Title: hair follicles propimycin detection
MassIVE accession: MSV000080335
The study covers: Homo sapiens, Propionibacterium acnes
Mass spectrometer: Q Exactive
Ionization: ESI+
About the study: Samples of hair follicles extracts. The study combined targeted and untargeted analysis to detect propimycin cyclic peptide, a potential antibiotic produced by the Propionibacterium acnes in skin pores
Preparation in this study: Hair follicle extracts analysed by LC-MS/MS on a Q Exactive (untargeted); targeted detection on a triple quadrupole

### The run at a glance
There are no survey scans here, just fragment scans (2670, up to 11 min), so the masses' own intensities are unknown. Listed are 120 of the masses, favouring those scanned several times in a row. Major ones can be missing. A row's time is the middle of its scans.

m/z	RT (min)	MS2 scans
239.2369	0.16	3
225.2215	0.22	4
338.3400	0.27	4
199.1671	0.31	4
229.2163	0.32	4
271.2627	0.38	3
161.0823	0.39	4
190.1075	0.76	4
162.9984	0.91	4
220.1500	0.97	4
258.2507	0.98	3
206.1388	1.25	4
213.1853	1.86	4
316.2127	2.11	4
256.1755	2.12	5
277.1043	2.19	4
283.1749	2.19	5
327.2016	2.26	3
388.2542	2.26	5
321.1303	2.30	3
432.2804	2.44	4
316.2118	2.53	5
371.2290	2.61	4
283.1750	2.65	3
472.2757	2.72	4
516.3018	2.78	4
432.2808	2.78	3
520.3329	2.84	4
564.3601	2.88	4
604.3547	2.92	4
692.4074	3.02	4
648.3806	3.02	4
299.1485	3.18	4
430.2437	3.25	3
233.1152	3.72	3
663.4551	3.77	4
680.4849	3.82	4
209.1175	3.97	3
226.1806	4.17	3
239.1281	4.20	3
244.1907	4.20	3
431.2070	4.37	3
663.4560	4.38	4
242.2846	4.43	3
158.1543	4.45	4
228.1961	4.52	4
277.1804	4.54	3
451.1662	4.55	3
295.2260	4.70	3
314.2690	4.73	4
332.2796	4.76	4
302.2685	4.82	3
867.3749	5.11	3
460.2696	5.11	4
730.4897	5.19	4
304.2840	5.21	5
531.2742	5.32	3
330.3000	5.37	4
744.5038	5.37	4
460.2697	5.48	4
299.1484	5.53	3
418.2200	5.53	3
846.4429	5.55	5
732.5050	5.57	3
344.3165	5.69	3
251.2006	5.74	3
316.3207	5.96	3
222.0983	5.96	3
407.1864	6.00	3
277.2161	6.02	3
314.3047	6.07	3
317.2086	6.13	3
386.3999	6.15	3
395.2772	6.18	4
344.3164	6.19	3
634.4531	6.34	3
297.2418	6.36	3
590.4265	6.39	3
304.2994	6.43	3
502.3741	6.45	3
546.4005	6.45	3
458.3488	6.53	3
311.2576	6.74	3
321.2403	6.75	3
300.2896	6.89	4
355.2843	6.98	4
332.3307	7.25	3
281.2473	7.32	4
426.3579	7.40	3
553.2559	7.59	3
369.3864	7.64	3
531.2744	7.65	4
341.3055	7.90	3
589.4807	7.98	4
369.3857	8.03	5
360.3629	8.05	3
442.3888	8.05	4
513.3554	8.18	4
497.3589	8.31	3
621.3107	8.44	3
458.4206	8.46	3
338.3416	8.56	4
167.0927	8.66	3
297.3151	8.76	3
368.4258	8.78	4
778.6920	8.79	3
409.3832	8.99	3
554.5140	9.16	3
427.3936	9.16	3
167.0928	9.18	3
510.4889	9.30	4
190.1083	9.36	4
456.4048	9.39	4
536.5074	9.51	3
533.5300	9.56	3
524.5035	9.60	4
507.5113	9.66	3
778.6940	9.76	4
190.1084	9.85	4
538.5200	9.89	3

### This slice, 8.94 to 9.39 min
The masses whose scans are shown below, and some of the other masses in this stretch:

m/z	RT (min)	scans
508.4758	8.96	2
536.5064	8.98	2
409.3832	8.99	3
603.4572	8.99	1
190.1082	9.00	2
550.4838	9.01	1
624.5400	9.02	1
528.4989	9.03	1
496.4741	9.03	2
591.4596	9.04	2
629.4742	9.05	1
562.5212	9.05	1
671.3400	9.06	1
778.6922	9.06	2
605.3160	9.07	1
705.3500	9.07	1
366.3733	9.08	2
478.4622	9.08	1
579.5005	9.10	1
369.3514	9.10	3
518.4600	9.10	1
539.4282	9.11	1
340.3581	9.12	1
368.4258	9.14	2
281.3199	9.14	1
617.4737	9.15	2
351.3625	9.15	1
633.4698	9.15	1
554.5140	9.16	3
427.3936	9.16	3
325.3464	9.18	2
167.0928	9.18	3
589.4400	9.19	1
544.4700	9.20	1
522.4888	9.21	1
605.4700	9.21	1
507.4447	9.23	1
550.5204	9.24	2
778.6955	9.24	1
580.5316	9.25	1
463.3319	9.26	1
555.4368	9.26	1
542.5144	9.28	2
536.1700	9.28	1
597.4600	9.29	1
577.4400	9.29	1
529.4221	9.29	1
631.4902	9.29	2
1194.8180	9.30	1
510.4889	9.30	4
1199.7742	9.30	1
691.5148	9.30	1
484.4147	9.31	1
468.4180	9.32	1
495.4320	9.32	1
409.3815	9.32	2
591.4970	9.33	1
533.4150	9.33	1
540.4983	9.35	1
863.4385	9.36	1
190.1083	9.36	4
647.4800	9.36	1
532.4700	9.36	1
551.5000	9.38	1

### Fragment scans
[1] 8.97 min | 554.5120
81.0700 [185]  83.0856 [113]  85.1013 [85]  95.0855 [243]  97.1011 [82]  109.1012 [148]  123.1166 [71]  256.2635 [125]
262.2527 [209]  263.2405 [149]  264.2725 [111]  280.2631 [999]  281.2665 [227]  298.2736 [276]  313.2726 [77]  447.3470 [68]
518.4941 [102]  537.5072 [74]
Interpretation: Likely formula C34H67NO4 ([M+H]+, ion C34H68NO4+).
Peak assignments: 81.0700: C6H9+; 83.0856: C6H11+; 85.1013: C6H13+; 95.0855: C7H11+; 97.1011: C7H13+; 109.1012: C8H13+; 256.2635: C16H34NO+; 262.2527: C18H32N+; 280.2631: C18H34NO+; 298.2736: C18H36NO2+; 313.2726: C19H37O3+; 518.4941: C34H64NO2+ (loss of 2 H2O)

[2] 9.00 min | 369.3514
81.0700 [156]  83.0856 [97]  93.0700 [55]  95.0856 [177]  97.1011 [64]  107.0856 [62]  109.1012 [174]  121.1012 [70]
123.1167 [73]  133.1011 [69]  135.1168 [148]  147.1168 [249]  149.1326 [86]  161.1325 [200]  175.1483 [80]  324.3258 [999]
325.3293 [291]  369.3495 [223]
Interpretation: The ion is C27H45+. This scan alone may not settle the call.

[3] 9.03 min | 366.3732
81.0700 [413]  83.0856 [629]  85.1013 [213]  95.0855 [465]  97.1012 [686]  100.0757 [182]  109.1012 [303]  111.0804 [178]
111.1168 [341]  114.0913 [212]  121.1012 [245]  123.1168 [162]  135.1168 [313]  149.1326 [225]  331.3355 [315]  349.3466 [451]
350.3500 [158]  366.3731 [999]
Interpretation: Likely formula C24H47NO ([M+H]+, ion C24H48NO+).
Peak assignments: 81.0700: C6H9+; 83.0856: C6H11+; 85.1013: C6H13+; 95.0855: C7H11+; 97.1012: C7H13+; 100.0757: C5H10NO+; 109.1012: C8H13+; 111.0804: C7H11O+; 111.1168: C8H15+; 114.0913: C6H12NO+; 149.1326: C11H17+; 331.3355: C24H43+ (loss of H2O + NH3); 349.3466: C24H45O+ (loss of NH3); 366.3731: C24H48NO+ (precursor)

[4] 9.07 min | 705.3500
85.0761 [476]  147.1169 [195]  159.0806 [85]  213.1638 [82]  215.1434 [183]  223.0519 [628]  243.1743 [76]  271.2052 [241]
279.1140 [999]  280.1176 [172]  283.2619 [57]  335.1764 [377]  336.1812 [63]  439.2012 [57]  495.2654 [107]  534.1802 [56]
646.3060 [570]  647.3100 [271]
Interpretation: Fragments with one fitting formula: 147.1169 C11H15+, 85.0761 C4H9N2+.

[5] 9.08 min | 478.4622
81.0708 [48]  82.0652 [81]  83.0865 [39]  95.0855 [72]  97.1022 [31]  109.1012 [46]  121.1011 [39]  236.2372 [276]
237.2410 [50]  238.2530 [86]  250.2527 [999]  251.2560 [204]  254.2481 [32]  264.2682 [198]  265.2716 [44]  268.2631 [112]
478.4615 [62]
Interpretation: Lipid Cer 31:1;O2 (C31H61NO3, [M+H-H2O]+); chains and positions are not fixed.
Peak assignments: 81.0708: C6H9+; 82.0652: C5H8N+; 95.0855: C7H11+; 109.1012: C8H13+; 236.2372: C16H30N+; 238.2530: C16H32N+; 250.2527: C17H32N+; 264.2682: C18H34N+; 268.2631: C17H34NO+; 478.4615: C31H60NO2+ (precursor)

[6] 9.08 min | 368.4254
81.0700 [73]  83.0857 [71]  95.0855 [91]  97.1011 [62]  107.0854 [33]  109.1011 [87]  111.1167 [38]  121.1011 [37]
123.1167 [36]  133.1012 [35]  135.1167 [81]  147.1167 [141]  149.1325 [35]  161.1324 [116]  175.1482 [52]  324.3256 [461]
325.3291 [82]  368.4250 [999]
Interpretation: Fragments with one fitting formula: 161.1324 C12H17+, 149.1325 C11H17+, 147.1167 C11H15+, 133.1012 C10H13+, 111.1167 C8H15+, 109.1011 C8H13+, 107.0854 C8H11+, 97.1011 C7H13+, 95.0855 C7H11+, 83.0857 C6H11+, 81.0700 C6H9+.

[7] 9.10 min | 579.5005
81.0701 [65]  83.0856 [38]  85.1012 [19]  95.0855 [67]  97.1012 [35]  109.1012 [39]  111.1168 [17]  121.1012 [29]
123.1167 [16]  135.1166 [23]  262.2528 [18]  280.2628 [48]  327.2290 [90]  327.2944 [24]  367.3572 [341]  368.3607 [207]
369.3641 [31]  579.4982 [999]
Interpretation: Ion formula probably C36H67O5+.
Peak assignments: 81.0701: C6H9+; 83.0856: C6H11+; 85.1012: C6H13+; 95.0855: C7H11+; 97.1012: C7H13+; 109.1012: C8H13+; 111.1168: C8H15+; 367.3572: C24H47O2+; 579.4982: C36H67O5+ (precursor)

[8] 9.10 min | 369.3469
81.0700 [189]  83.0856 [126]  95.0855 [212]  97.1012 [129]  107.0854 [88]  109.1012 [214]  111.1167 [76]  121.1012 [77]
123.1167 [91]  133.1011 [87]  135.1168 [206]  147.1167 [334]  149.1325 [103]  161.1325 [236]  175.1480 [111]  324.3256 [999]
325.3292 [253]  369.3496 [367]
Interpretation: Losses from the precursor: CH3NO to 324.3256. Fragments with one fitting formula: 161.1325 C12H17+, 149.1325 C11H17+, 147.1167 C11H15+, 133.1011 C10H13+, 111.1167 C8H15+, 109.1012 C8H13+, 107.0854 C8H11+, 97.1012 C7H13+, 95.0855 C7H11+, 83.0856 C6H11+, 81.0700 C6H9+. Formula candidates: C22H45N2O2+ 0.35.

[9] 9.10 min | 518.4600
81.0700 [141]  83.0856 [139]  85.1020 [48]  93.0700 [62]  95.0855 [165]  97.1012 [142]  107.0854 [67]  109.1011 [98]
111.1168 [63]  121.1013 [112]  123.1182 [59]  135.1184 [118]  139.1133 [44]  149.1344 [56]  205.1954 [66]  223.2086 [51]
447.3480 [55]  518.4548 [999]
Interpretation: Fragments with one fitting formula: 111.1168 C8H15+, 109.1011 C8H13+, 107.0854 C8H11+, 97.1012 C7H13+, 95.0855 C7H11+, 93.0700 C7H9+, 85.1020 C6H13+, 83.0856 C6H11+, 81.0700 C6H9+.

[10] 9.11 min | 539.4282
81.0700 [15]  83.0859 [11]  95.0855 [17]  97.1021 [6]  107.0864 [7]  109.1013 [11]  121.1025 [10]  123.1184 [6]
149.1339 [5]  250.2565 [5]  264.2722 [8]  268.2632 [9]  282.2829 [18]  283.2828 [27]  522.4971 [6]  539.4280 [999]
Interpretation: Fragments with one fitting formula: 109.1013 C8H13+, 107.0864 C8H11+, 97.1021 C7H13+, 95.0855 C7H11+, 83.0859 C6H11+, 81.0700 C6H9+.

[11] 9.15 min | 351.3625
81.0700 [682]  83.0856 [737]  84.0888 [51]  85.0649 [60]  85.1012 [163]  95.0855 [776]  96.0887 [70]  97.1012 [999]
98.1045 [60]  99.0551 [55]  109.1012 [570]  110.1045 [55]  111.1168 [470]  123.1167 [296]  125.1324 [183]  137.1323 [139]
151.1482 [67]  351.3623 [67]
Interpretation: The ion is C24H47O+.
Peak assignments: 81.0700: C6H9+; 83.0856: C6H11+; 85.0649: C5H9O+; 85.1012: C6H13+; 95.0855: C7H11+; 97.1012: C7H13+; 109.1012: C8H13+; 111.1168: C8H15+; 125.1324: C9H17+; 137.1323: C10H17+; 151.1482: C11H19+; 351.3623: C24H47O+ (precursor)

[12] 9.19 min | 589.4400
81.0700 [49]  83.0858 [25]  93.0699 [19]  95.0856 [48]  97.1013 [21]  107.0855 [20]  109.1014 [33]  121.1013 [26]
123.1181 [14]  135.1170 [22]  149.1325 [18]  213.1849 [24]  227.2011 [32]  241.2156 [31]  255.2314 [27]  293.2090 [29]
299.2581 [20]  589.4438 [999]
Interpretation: Fragments with one fitting formula: 149.1325 C11H17+, 109.1014 C8H13+, 107.0855 C8H11+, 97.1013 C7H13+, 95.0856 C7H11+, 93.0699 C7H9+, 83.0858 C6H11+, 81.0700 C6H9+. Formula candidates: C31H61N2O8+ 0.14.

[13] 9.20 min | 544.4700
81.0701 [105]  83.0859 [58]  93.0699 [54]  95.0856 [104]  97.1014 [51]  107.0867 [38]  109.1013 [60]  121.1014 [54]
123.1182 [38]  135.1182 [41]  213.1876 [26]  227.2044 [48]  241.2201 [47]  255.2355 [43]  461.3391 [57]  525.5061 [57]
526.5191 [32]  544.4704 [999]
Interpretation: Lipid Cer 33:2;O2 (C33H63NO3, [M+Na]+); chains and positions are not fixed. Another ion of the same compound would help confirm this.
Peak assignments: 81.0701: C6H9+; 83.0859: C6H11+; 93.0699: C7H9+; 95.0856: C7H11+; 97.1014: C7H13+; 109.1013: C8H13+; 544.4704: C33H63NNaO3+ (precursor)

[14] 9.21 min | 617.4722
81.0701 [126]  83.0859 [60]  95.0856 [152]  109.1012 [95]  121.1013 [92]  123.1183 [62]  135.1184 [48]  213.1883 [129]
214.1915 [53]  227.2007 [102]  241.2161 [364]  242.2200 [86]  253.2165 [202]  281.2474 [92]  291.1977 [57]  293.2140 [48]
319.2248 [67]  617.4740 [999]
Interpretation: Ion formula probably C36H66NaO6+.
Peak assignments: 81.0701: C6H9+; 83.0859: C6H11+; 95.0856: C7H11+; 109.1012: C8H13+; 227.2007: C14H27O2+; 241.2161: C15H29O2+; 253.2165: C16H29O2+; 281.2474: C18H33O2+; 319.2248: C18H32NaO3+; 617.4740: C36H66NaO6+ (precursor)

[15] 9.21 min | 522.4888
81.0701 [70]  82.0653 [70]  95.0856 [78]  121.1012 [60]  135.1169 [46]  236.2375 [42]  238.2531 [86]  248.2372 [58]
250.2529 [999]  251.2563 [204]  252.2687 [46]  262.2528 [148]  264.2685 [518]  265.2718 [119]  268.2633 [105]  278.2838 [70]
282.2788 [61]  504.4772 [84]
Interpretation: Appears at about the same time as scan 13, and the two masses fit one molecule, C33H63NO3, as [M+Na]+ there and [M+H]+ here. Cer 33:2;O2, C33H63NO3, [M+H]+; ceramide by its class-specific fragments.
Peak assignments: 81.0701: C6H9+; 82.0653: C5H8N+; 95.0856: C7H11+; 236.2375: C16H30N+; 238.2531: C16H32N+; 248.2372: C17H30N+; 250.2529: C17H32N+; 252.2687: C17H34N+; 262.2528: C18H32N+; 264.2685: C18H34N+; 268.2633: C17H34NO+; 278.2838: C19H36N+; 282.2788: C18H36NO+; 504.4772: C33H62NO2+ (loss of H2O)

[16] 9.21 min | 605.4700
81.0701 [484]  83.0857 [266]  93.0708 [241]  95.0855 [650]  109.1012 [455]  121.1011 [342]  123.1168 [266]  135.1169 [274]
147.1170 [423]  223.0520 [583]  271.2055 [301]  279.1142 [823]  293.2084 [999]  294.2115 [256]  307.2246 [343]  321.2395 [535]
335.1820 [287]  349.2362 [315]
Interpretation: Fragments with one fitting formula: 147.1170 C11H15+, 109.1012 C8H13+, 95.0855 C7H11+, 93.0708 C7H9+, 83.0857 C6H11+, 81.0701 C6H9+.

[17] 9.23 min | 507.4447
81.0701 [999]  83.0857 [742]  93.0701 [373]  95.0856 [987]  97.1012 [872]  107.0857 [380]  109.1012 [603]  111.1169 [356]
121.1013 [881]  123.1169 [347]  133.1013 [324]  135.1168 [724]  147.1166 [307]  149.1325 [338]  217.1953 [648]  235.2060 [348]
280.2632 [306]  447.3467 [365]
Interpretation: Likely formula C32H60O5 ([M+H-H2O]+, ion C32H59O4+).
Peak assignments: 81.0701: C6H9+; 83.0857: C6H11+; 93.0701: C7H9+; 95.0856: C7H11+; 97.1012: C7H13+; 107.0857: C8H11+; 109.1012: C8H13+; 111.1169: C8H15+; 133.1013: C10H13+; 147.1166: C11H15+; 149.1325: C11H17+; 217.1953: C16H25+; 235.2060: C16H27O+

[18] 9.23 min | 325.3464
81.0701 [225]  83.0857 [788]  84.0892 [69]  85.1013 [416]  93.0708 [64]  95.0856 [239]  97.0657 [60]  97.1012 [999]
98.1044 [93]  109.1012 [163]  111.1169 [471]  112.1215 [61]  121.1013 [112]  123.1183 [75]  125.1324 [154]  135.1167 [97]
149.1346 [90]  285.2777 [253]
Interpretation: Tentatively the lipid FOH 22:1 (C22H44O, [M+H]+).
Peak assignments: 81.0701: C6H9+; 83.0857: C6H11+; 85.1013: C6H13+; 95.0856: C7H11+; 97.1012: C7H13+; 109.1012: C8H13+; 111.1169: C8H15+; 125.1324: C9H17+

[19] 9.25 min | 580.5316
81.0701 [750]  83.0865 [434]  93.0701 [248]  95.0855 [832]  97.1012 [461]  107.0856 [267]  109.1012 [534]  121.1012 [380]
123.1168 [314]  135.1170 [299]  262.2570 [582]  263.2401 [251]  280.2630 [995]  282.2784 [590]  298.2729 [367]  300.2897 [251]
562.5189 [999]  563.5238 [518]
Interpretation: Likely formula C36H69NO4 ([M+H]+, ion C36H70NO4+).
Peak assignments: 81.0701: C6H9+; 83.0865: C6H11+; 93.0701: C7H9+; 95.0855: C7H11+; 97.1012: C7H13+; 107.0856: C8H11+; 109.1012: C8H13+; 280.2630: C18H34NO+; 282.2784: C18H36NO+; 298.2729: C18H36NO2+; 300.2897: C18H38NO2+; 562.5189: C36H68NO3+ (loss of H2O)

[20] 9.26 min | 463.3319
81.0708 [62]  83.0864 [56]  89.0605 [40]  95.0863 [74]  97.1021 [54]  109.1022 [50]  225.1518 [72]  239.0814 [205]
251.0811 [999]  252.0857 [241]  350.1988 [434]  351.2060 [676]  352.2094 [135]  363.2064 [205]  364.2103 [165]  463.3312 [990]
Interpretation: Tentatively 1,4-bis(octylamino)anthracene-9,10-dione, CCCCCCCCNc1ccc(NCCCCCCCC)c2c1C(=O)c1ccccc1C2=O or a related isomer (C30H42N2O2, [M+H]+). Class: Anthracenes.
Peak assignments: 81.0708: C6H9+; 83.0864: C6H11+; 95.0863: C7H11+; 97.1021: C7H13+; 109.1022: C8H13+; 239.0814: C14H11N2O2+; 251.0811: C15H11N2O2+; 350.1988: C22H26N2O2+•; 351.2060: C22H27N2O2+; 363.2064: C23H27N2O2+; 463.3312: C30H43N2O2+ (precursor)
Possible structures for C30H42N2O2 [M+H]+ (probability): 1,4-bis(octylamino)anthracene-9,10-dione, CCCCCCCCNc1ccc(NCCCCCCCC)c2c1C(=O)c1ccccc1C2=O, p=0.26; 1,4-bis(2-ethylhexylamino)anthracene-9,10-dione, CCCCC(CC)CNc1ccc(NCC(CC)CCCC)c2c1C(=O)c1ccccc1C2=O, p=0.26; not listed, p=0.48

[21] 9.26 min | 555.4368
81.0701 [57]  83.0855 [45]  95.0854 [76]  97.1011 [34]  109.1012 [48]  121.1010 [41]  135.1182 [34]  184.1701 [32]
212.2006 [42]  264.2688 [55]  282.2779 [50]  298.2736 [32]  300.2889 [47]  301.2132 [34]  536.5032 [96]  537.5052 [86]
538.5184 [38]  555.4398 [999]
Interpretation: Fragments with one fitting formula: 109.1012 C8H13+, 97.1011 C7H13+, 95.0854 C7H11+, 83.0855 C6H11+, 81.0701 C6H9+.

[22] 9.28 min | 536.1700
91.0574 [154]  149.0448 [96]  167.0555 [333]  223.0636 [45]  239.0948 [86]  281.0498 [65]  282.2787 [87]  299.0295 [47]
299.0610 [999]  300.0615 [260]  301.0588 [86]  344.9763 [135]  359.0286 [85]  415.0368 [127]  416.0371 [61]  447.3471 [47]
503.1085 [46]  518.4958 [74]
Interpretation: Reads as siloxane background ion.

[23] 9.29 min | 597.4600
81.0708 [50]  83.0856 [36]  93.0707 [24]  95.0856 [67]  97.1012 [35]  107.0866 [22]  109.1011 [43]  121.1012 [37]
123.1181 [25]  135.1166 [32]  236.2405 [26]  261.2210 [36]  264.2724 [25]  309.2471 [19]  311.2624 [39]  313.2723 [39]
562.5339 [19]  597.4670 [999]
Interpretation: Fragments with one fitting formula: 109.1011 C8H13+, 97.1012 C7H13+, 95.0856 C7H11+, 93.0707 C7H9+, 83.0856 C6H11+, 81.0708 C6H9+. Formula candidates: C30H66N2O7P+ 0.22.

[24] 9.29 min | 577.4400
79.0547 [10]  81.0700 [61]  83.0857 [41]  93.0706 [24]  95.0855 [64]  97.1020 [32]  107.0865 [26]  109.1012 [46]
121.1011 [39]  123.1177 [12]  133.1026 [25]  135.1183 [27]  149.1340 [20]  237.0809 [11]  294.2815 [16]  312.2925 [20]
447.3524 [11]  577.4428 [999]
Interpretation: Fragments with one fitting formula: 109.1012 C8H13+, 107.0865 C8H11+, 97.1020 C7H13+, 95.0855 C7H11+, 93.0706 C7H9+, 83.0857 C6H11+, 81.0700 C6H9+, 79.0547 C6H7+.

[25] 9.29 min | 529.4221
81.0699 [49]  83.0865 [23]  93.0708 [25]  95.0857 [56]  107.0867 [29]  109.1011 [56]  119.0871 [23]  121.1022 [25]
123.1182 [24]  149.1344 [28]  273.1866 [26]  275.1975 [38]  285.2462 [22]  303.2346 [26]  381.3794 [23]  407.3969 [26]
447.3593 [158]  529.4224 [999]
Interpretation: Ion formula probably C32H58NaO4+.
Peak assignments: 81.0699: C6H9+; 83.0865: C6H11+; 93.0708: C7H9+; 95.0857: C7H11+; 109.1011: C8H13+; 273.1866: C18H25O2+; 275.1975: C16H28NaO2+; 529.4224: C32H58NaO4+ (precursor)

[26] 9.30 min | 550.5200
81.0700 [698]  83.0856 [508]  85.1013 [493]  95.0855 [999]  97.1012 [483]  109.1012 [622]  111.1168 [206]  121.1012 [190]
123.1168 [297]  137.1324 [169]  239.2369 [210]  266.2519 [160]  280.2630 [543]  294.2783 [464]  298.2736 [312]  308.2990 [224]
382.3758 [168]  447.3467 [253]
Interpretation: Ion formula probably C35H68NO3+. Another ion of the same compound would help confirm this.
Peak assignments: 81.0700: C6H9+; 83.0856: C6H11+; 85.1013: C6H13+; 95.0855: C7H11+; 97.1012: C7H13+; 109.1012: C8H13+; 111.1168: C8H15+; 137.1324: C10H17+; 239.2369: C16H31O+; 280.2630: C18H34NO+; 294.2783: C19H36NO+; 298.2736: C18H36NO2+

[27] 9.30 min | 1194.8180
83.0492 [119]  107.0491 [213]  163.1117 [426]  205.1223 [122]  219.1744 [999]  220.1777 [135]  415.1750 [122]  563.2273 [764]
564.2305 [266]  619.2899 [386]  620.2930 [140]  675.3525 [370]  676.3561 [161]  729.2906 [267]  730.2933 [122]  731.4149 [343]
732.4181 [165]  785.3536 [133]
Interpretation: [M+NH4]+ of C73H108O12, probably Antioxidant 1010, CC(C)(C)c1cc(CCC(=O)OCC(COC(=O)CCc2cc(C(C)(C)C)c(O)c(C(C)(C)C)c2)(COC(=O)CCc2cc(C(C)(C)C)c(O)c(C(C)(C)C)c2)COC(=O)CCc2cc(C(C)(C)C)c(O)c(C(C)(C)C)c2)cc(C(C)(C)C)c1O.
Peak assignments: 83.0492: C5H7O+; 107.0491: C7H7O+ hydroxybenzyl; 163.1117: C11H15O+; 205.1223: C13H17O2+; 219.1744: C15H23O+ (*Cc1cc(C(C)(C)C)c(O)c(C(C)(C)C)c1); 415.1750: C23H27O7+; 675.3525: C40H51O9+; 729.2906: C41H45O12+; 731.4149: C44H59O9+; 785.3536: C45H53O12+
Possible structures for C73H108O12 [M+NH4]+ (probability): Antioxidant 1010, CC(C)(C)c1cc(CCC(=O)OCC(COC(=O)CCc2cc(C(C)(C)C)c(O)c(C(C)(C)C)c2)(COC(=O)CCc2cc(C(C)(C)C)c(O)c(C(C)(C)C)c2)COC(=O)CCc2cc(C(C)(C)C)c(O)c(C(C)(C)C)c2)cc(C(C)(C)C)c1O, p=0.83; not listed, p=0.17

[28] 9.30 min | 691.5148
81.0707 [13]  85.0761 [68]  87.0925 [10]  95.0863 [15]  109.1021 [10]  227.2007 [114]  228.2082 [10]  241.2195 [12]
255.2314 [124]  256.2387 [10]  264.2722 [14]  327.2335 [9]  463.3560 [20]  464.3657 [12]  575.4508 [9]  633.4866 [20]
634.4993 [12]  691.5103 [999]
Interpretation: Fragments with one fitting formula: 109.1021 C8H13+, 95.0863 C7H11+, 87.0925 C4H11N2+, 85.0761 C4H9N2+, 81.0707 C6H9+.

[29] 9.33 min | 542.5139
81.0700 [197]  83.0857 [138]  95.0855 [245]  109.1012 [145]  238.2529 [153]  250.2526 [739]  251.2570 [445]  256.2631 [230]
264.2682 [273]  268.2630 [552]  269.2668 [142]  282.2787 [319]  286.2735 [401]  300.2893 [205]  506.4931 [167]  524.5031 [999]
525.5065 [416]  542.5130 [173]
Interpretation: Likely formula C33H67NO4 ([M+H]+, ion C33H68NO4+). Class: Sphingolipids.
Peak assignments: 81.0700: C6H9+; 83.0857: C6H11+; 95.0855: C7H11+; 109.1012: C8H13+; 238.2529: C16H32N+; 250.2526: C17H32N+; 256.2631: C16H34NO+; 264.2682: C18H34N+; 268.2630: C17H34NO+; 282.2787: C18H36NO+; 286.2735: C17H36NO2+; 300.2893: C18H38NO2+; 506.4931: C33H64NO2+ (loss of 2 H2O); 524.5031: C33H66NO3+ (loss of H2O); 542.5130: C33H68NO4+ (precursor)

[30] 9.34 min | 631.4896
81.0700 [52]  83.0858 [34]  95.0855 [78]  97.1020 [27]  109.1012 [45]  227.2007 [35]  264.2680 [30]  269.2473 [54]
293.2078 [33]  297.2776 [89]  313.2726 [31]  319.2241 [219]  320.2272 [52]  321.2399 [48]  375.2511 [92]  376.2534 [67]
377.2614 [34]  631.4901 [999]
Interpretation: Ion formula probably C37H68NaO6+.
Peak assignments: 81.0700: C6H9+; 83.0858: C6H11+; 95.0855: C7H11+; 97.1020: C7H13+; 109.1012: C8H13+; 227.2007: C14H27O2+; 269.2473: C17H33O2+; 293.2078: C16H30NaO3+; 297.2776: C19H37O2+; 313.2726: C19H37O3+; 319.2241: C18H32NaO3+; 321.2399: C18H34NaO3+; 375.2511: C21H36NaO4+; 631.4901: C37H68NaO6+ (precursor)

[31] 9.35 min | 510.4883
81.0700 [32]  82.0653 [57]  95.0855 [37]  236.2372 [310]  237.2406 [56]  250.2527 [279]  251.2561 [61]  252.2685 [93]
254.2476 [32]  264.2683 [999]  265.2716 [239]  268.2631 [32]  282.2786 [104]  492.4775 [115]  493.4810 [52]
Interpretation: [M+H]+ of Cer 32:1;O2, C32H63NO3 (rule-based lipid annotation).
Peak assignments: 82.0653: C5H8N+; 236.2372: C16H30N+; 250.2527: C17H32N+; 252.2685: C17H34N+; 264.2683: C18H34N+; 282.2786: C18H36NO+; 492.4775: C32H62NO2+ (loss of H2O)

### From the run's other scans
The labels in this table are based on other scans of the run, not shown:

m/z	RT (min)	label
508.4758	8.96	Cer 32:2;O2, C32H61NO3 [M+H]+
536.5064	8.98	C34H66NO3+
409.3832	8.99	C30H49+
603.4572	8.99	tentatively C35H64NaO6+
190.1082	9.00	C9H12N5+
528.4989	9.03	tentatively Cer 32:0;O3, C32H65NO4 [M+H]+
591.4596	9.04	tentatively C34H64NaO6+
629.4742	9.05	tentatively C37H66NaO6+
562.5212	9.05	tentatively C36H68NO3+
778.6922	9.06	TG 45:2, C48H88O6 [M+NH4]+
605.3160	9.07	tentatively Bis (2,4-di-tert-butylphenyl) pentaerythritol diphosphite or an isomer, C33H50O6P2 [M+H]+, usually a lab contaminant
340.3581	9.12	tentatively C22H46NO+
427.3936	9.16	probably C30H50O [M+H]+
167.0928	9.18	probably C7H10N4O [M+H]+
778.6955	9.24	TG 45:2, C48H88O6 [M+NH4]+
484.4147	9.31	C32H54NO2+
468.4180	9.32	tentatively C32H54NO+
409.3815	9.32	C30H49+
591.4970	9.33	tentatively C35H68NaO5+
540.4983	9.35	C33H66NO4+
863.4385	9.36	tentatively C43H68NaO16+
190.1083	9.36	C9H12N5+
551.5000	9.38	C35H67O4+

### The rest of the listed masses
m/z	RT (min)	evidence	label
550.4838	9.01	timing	probably [M+Na]+ of the molecule that gives 528.4989 (tentatively Cer 32:0;O3)
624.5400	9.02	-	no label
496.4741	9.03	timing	probably [M+H]+ of the molecule that gives 478.4622 (Cer 31:1;O2)
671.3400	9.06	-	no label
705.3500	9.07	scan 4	no label
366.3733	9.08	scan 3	probably C24H47NO [M+H]+
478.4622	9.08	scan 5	Cer 31:1;O2, C31H61NO3 [M+H-H2O]+
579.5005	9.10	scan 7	tentatively C36H67O5+
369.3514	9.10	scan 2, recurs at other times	probably C27H45+ (perhaps background, or a peak's tail)
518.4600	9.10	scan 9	no label
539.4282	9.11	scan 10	no label
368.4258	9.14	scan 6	no label
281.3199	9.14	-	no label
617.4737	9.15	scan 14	tentatively C36H66NaO6+
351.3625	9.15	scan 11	C24H47O+
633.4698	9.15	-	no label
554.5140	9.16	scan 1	probably C34H67NO4 [M+H]+
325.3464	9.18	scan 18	tentatively FOH 22:1, C22H44O [M+H]+
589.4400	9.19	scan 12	no label
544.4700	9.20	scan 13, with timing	probably [M+Na]+ of the molecule that gives 522.4888 (Cer 33:2;O2)
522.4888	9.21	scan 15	Cer 33:2;O2, C33H63NO3 [M+H]+
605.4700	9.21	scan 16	no label
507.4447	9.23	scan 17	probably C32H60O5 [M+H-H2O]+
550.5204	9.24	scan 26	tentatively C35H68NO3+
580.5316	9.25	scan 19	probably C36H69NO4 [M+H]+
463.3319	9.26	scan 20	tentatively 1,4-bis(octylamino)anthracene-9,10-dione or an isomer, C30H42N2O2 [M+H]+, usually a lab contaminant
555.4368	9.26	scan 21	no label
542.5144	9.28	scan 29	probably C33H67NO4 [M+H]+
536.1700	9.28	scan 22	probably a siloxane background ion
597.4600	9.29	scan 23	no label
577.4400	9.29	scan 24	no label
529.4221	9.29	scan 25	tentatively C32H58NaO4+
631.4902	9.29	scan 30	tentatively C37H68NaO6+
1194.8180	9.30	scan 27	likely Antioxidant 1010, C73H108O12 [M+NH4]+, usually a lab contaminant
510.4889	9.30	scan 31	Cer 32:1;O2, C32H63NO3 [M+H]+
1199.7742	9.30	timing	probably [M+Na]+ of the molecule that gives 1194.8180 (likely Antioxidant 1010), usually a lab contaminant
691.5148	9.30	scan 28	no label
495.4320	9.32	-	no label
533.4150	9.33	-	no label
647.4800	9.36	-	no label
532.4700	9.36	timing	probably [M+Na]+ of the molecule that gives 510.4889 (Cer 32:1;O2)

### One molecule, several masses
- At 9.03 min, 2 masses probably come from one molecule, tentatively Cer 32:0;O3 (C32H65NO4): 528.4989 [M+H]+ and 550.4838 [M+Na]+.
- At 9.08 min, 2 masses probably come from one molecule, Cer 31:1;O2 (C31H61NO3): 478.4622 [M+H-H2O]+ and 496.4741 [M+H]+.
- At 9.21 min, 2 masses probably come from one molecule, Cer 33:2;O2 (C33H63NO3): 522.4888 [M+H]+ and 544.4700 [M+Na]+.
- At 9.30 min, 2 masses probably come from one molecule, likely Antioxidant 1010 (C73H108O12), usually a lab contaminant: 1194.8180 [M+NH4]+ and 1199.7742 [M+Na]+.
- At 9.30 min, 2 masses probably come from one molecule, Cer 32:1;O2 (C32H63NO3): 510.4889 [M+H]+ and 532.4700 [M+Na]+.